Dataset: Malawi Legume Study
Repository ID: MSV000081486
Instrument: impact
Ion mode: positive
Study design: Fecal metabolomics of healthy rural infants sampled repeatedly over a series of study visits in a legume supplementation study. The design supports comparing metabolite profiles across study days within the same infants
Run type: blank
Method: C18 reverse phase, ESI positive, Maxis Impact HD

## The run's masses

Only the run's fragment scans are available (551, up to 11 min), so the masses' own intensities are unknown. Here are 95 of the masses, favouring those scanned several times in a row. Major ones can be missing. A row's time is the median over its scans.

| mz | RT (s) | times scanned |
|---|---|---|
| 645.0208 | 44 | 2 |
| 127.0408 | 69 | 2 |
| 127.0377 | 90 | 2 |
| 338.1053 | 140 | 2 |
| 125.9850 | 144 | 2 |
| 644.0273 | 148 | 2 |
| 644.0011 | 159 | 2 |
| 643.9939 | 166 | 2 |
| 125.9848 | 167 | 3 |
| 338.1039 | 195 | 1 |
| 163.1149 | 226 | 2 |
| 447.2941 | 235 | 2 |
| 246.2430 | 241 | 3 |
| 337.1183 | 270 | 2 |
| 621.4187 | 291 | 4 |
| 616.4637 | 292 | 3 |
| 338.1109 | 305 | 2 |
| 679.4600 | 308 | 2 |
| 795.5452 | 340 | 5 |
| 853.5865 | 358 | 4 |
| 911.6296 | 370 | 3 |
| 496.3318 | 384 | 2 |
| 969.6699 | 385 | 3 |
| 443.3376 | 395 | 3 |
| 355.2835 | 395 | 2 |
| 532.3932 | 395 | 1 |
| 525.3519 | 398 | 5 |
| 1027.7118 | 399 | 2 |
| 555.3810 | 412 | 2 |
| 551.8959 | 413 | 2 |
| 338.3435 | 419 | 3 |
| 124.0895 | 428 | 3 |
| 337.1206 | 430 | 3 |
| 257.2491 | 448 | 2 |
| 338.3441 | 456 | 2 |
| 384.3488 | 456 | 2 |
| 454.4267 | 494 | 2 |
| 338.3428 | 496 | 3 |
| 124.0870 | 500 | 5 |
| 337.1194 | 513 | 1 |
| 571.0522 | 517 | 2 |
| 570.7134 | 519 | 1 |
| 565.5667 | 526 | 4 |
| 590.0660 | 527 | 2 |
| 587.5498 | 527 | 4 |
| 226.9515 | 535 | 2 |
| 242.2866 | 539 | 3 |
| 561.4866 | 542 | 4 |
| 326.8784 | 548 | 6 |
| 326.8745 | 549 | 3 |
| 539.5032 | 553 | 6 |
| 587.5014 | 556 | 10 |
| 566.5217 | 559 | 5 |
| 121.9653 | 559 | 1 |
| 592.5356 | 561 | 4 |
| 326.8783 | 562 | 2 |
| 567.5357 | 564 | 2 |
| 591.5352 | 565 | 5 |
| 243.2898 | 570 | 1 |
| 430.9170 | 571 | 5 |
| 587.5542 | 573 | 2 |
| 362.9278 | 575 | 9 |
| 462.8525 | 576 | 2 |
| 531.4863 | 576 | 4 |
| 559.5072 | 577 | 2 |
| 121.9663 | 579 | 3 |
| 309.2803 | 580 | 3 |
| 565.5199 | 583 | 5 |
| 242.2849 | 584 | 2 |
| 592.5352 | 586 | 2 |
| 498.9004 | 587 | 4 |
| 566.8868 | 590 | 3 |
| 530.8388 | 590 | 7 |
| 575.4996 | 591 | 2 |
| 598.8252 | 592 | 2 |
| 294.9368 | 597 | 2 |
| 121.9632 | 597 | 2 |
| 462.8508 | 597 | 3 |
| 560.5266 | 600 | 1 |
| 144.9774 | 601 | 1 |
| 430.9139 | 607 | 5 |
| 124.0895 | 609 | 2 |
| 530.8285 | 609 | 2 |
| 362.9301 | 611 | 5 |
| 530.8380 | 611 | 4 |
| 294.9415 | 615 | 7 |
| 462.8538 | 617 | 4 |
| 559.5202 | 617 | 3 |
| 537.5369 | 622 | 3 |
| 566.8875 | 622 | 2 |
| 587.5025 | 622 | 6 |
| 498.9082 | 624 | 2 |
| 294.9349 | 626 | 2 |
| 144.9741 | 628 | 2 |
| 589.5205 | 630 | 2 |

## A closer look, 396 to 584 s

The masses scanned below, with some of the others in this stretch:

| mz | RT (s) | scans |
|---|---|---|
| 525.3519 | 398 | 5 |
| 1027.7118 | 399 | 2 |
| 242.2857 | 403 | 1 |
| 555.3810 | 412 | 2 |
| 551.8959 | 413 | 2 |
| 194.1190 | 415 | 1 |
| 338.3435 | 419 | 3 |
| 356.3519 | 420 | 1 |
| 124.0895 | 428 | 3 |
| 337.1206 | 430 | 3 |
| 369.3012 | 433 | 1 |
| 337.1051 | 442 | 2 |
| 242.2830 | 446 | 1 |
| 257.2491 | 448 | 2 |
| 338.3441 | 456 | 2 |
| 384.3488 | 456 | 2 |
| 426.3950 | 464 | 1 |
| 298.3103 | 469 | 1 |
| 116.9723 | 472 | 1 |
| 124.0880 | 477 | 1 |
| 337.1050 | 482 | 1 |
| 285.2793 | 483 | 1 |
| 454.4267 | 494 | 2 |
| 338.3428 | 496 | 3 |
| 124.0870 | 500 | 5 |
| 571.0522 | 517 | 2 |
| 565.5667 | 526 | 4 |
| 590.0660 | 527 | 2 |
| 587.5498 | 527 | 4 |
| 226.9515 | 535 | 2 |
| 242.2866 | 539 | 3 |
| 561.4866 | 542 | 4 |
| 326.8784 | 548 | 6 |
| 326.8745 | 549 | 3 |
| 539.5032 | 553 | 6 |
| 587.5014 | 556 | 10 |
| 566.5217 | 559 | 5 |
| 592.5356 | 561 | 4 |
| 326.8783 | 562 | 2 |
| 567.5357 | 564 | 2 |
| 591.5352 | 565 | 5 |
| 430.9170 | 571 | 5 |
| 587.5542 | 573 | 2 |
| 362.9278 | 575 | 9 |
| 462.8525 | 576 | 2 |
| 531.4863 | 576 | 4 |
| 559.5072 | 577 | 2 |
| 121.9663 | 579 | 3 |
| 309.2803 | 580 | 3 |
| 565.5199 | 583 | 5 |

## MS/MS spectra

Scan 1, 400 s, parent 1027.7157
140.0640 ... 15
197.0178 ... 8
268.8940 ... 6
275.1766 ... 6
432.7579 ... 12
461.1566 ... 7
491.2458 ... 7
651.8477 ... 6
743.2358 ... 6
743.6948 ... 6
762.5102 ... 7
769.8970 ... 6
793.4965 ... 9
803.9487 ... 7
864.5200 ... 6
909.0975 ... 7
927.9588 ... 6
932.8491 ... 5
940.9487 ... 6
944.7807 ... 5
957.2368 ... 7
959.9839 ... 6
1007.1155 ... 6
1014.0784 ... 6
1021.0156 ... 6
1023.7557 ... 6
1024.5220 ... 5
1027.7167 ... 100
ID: Ion formula probably C51H104NaO18+. This ion alone may not settle the call.

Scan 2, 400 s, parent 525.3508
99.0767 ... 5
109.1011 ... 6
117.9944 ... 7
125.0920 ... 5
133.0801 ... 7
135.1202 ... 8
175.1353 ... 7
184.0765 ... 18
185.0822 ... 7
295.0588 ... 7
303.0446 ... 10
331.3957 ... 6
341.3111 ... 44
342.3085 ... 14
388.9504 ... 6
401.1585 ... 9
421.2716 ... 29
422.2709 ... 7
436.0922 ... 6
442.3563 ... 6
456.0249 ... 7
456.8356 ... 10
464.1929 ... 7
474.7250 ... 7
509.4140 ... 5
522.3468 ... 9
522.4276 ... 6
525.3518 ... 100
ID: Not annotated.

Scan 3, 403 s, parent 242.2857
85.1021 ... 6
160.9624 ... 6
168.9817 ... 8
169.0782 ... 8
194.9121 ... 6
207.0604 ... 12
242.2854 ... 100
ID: Ion formula probably C16H36N+.

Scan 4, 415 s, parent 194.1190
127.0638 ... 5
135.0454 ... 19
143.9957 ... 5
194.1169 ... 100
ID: Ion formula probably C11H16NO2+. A better scan would help confirm this.

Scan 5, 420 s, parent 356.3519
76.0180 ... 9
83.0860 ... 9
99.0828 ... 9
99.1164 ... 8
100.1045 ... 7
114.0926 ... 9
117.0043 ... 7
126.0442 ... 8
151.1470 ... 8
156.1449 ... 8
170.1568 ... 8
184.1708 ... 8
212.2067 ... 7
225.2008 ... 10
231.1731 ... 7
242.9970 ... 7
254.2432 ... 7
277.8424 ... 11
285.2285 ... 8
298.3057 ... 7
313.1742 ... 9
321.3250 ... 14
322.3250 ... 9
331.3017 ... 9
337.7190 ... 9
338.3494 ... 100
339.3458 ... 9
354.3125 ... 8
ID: The ion is C22H46NO2+. A better scan would help confirm this. Some main peaks are unassigned, so the spectrum may be mixed.

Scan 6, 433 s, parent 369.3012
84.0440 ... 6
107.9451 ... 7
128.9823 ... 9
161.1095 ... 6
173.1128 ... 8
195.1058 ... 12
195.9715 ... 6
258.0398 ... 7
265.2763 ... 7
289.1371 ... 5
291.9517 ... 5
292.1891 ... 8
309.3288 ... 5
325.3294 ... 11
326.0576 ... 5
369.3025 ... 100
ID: Ion formula probably C22H41O4+. A better scan would help confirm this.

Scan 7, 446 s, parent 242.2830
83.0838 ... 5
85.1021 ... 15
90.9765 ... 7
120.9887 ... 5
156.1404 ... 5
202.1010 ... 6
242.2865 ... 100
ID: Ion formula probably C16H36N+.

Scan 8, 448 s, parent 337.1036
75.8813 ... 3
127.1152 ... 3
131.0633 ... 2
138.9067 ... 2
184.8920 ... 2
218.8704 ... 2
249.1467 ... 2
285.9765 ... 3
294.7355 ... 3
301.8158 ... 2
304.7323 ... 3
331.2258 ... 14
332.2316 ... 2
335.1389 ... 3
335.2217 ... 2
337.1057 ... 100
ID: Ion formula probably C18H18NaO5+. This ion alone may not settle the call.

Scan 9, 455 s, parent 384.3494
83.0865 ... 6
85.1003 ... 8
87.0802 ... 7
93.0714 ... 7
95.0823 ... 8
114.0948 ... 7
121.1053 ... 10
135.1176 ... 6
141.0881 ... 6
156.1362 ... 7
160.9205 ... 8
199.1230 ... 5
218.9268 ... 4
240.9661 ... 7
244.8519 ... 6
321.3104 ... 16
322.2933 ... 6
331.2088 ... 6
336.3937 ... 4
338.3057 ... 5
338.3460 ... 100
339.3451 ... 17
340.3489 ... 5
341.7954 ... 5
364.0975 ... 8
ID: Ion formula probably C23H46NO3+.

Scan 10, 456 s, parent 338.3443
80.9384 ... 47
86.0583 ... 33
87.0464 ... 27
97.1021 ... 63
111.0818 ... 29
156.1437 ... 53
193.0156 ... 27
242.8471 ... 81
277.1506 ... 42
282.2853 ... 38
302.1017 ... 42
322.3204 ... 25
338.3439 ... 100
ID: The ion is C22H44NO+. A better scan would help confirm this.

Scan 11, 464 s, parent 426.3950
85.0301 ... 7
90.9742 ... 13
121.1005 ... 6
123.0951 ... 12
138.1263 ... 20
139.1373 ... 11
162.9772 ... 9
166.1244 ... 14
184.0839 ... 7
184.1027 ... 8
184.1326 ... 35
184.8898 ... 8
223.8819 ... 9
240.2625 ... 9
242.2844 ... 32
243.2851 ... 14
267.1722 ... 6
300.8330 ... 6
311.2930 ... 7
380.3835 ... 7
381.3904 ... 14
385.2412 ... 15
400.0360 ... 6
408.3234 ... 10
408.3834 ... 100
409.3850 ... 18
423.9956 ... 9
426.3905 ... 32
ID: The ion is C26H52NO3+. A better scan would help confirm this. Estimated probability 0.91.
Peaks: 121.1005: C9H13+; 184.1326: C10H18NO2+; 242.2844: C16H36N+ (C10H16O3 lost); 311.2930: C20H39O2+ (C6H13NO lost); 408.3834: C26H50NO2+ (H2O lost); 426.3905: precursor

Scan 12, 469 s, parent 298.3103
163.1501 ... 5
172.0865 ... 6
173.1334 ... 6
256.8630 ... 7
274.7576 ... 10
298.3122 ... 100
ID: Ion formula probably C19H40NO+.

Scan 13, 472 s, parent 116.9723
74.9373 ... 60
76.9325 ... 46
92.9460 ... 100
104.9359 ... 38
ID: Reads as inorganic or metal-containing ion. A better scan would help confirm this. Estimated probability 0.61.

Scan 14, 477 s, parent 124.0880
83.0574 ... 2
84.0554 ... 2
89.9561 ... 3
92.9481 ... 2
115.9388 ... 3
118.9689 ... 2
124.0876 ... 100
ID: Ion formula probably C6H10N3+. A better scan would help confirm this.

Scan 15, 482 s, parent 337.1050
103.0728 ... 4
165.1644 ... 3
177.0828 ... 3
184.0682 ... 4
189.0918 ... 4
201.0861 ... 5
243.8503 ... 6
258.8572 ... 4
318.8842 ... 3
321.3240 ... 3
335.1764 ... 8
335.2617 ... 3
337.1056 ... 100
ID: Ion formula probably C18H18NaO5+. A better scan would help confirm this.

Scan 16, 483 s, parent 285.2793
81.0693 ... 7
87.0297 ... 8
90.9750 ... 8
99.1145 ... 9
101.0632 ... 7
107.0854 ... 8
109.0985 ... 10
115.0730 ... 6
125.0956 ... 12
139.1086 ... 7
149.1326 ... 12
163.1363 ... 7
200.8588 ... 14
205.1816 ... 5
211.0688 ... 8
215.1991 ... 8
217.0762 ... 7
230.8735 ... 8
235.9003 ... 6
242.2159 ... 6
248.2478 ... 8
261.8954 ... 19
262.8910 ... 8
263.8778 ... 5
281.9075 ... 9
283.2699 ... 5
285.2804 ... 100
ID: Ion formula probably C18H37O2+.

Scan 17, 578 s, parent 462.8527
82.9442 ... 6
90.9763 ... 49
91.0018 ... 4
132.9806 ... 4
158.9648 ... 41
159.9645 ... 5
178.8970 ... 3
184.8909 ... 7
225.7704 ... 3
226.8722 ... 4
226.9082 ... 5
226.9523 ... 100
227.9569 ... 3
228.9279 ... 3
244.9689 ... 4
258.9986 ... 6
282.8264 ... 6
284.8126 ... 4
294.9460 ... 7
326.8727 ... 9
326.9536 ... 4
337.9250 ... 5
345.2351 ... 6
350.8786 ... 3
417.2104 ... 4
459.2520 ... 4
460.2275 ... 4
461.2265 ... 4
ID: Reads as inorganic or metal-containing ion. Estimated probability 0.80.

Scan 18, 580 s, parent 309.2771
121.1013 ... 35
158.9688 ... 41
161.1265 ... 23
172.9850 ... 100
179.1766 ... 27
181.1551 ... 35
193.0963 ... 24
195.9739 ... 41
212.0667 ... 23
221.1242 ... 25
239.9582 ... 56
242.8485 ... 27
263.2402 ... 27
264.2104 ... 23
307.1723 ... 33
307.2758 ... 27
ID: Ion formula probably C20H37O2+. A better scan would help confirm this.

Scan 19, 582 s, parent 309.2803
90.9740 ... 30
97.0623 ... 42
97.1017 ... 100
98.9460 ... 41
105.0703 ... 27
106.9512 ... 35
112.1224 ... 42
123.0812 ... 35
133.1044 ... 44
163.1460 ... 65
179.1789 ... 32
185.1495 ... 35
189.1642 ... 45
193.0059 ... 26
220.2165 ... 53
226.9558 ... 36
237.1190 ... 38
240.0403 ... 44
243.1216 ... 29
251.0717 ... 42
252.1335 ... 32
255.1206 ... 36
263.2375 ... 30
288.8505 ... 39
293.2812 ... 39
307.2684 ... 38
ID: Ion formula probably C20H37O2+. Possibly formed in the source.

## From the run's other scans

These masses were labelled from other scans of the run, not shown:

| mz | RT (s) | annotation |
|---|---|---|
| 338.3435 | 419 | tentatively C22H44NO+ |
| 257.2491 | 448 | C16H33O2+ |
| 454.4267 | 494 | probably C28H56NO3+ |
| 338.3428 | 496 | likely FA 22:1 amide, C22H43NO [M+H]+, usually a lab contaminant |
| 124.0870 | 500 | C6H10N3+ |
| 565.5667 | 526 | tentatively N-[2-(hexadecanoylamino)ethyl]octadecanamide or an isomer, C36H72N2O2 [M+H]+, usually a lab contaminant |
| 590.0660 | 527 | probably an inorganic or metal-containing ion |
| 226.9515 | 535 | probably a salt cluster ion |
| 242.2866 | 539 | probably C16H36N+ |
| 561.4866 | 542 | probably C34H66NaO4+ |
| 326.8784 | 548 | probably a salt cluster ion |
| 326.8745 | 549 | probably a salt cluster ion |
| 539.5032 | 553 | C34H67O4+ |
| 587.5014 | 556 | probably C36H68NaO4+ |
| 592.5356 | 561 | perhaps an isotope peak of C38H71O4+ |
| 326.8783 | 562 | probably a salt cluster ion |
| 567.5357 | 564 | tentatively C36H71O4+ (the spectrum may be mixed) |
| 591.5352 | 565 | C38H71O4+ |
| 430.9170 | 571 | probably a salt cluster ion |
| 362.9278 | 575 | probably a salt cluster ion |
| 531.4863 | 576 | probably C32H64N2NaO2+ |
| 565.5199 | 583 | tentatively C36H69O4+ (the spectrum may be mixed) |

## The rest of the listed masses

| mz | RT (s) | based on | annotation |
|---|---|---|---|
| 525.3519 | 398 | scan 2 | no label |
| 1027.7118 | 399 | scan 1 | tentatively C51H104NaO18+ |
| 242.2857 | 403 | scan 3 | tentatively C16H36N+ |
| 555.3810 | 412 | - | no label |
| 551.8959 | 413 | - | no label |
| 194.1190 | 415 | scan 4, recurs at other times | tentatively C11H16NO2+ (perhaps background, or a peak's tail) |
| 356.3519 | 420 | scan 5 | probably C22H46NO2+ (the spectrum may be mixed) |
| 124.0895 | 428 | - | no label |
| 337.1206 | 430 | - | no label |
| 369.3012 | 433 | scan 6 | tentatively C22H41O4+ |
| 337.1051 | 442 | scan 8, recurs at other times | tentatively C18H18NaO5+ (perhaps background, or a peak's tail) |
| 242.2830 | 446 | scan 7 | tentatively C16H36N+ |
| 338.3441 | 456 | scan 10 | probably C22H44NO+ |
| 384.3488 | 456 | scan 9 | tentatively C23H46NO3+ |
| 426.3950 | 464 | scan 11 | probably C26H52NO3+ |
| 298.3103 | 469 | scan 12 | tentatively C19H40NO+ |
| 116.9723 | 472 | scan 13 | probably an inorganic or metal-containing ion |
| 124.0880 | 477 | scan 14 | tentatively C6H10N3+ |
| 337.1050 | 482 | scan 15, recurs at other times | tentatively C18H18NaO5+ (perhaps background, or a peak's tail) |
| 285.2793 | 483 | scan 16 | tentatively C18H37O2+ |
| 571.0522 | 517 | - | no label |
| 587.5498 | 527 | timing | probably [M+Na]+ of the molecule that gives 565.5667 (tentatively N-[2-(hexadecanoylamino)ethyl]octadecanamide or an isomer), usually a lab contaminant |
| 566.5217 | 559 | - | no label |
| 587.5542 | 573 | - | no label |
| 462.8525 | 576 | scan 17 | probably an inorganic or metal-containing ion |
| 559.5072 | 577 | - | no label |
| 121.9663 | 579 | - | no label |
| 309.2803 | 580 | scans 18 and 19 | tentatively C20H37O2+ |

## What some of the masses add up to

- At 526 s, 2 masses probably come from one molecule, tentatively N-[2-(hexadecanoylamino)ethyl]octadecanamide or an isomer (C36H72N2O2), usually a lab contaminant: 565.5667 [M+H]+ and 587.5498 [M+Na]+.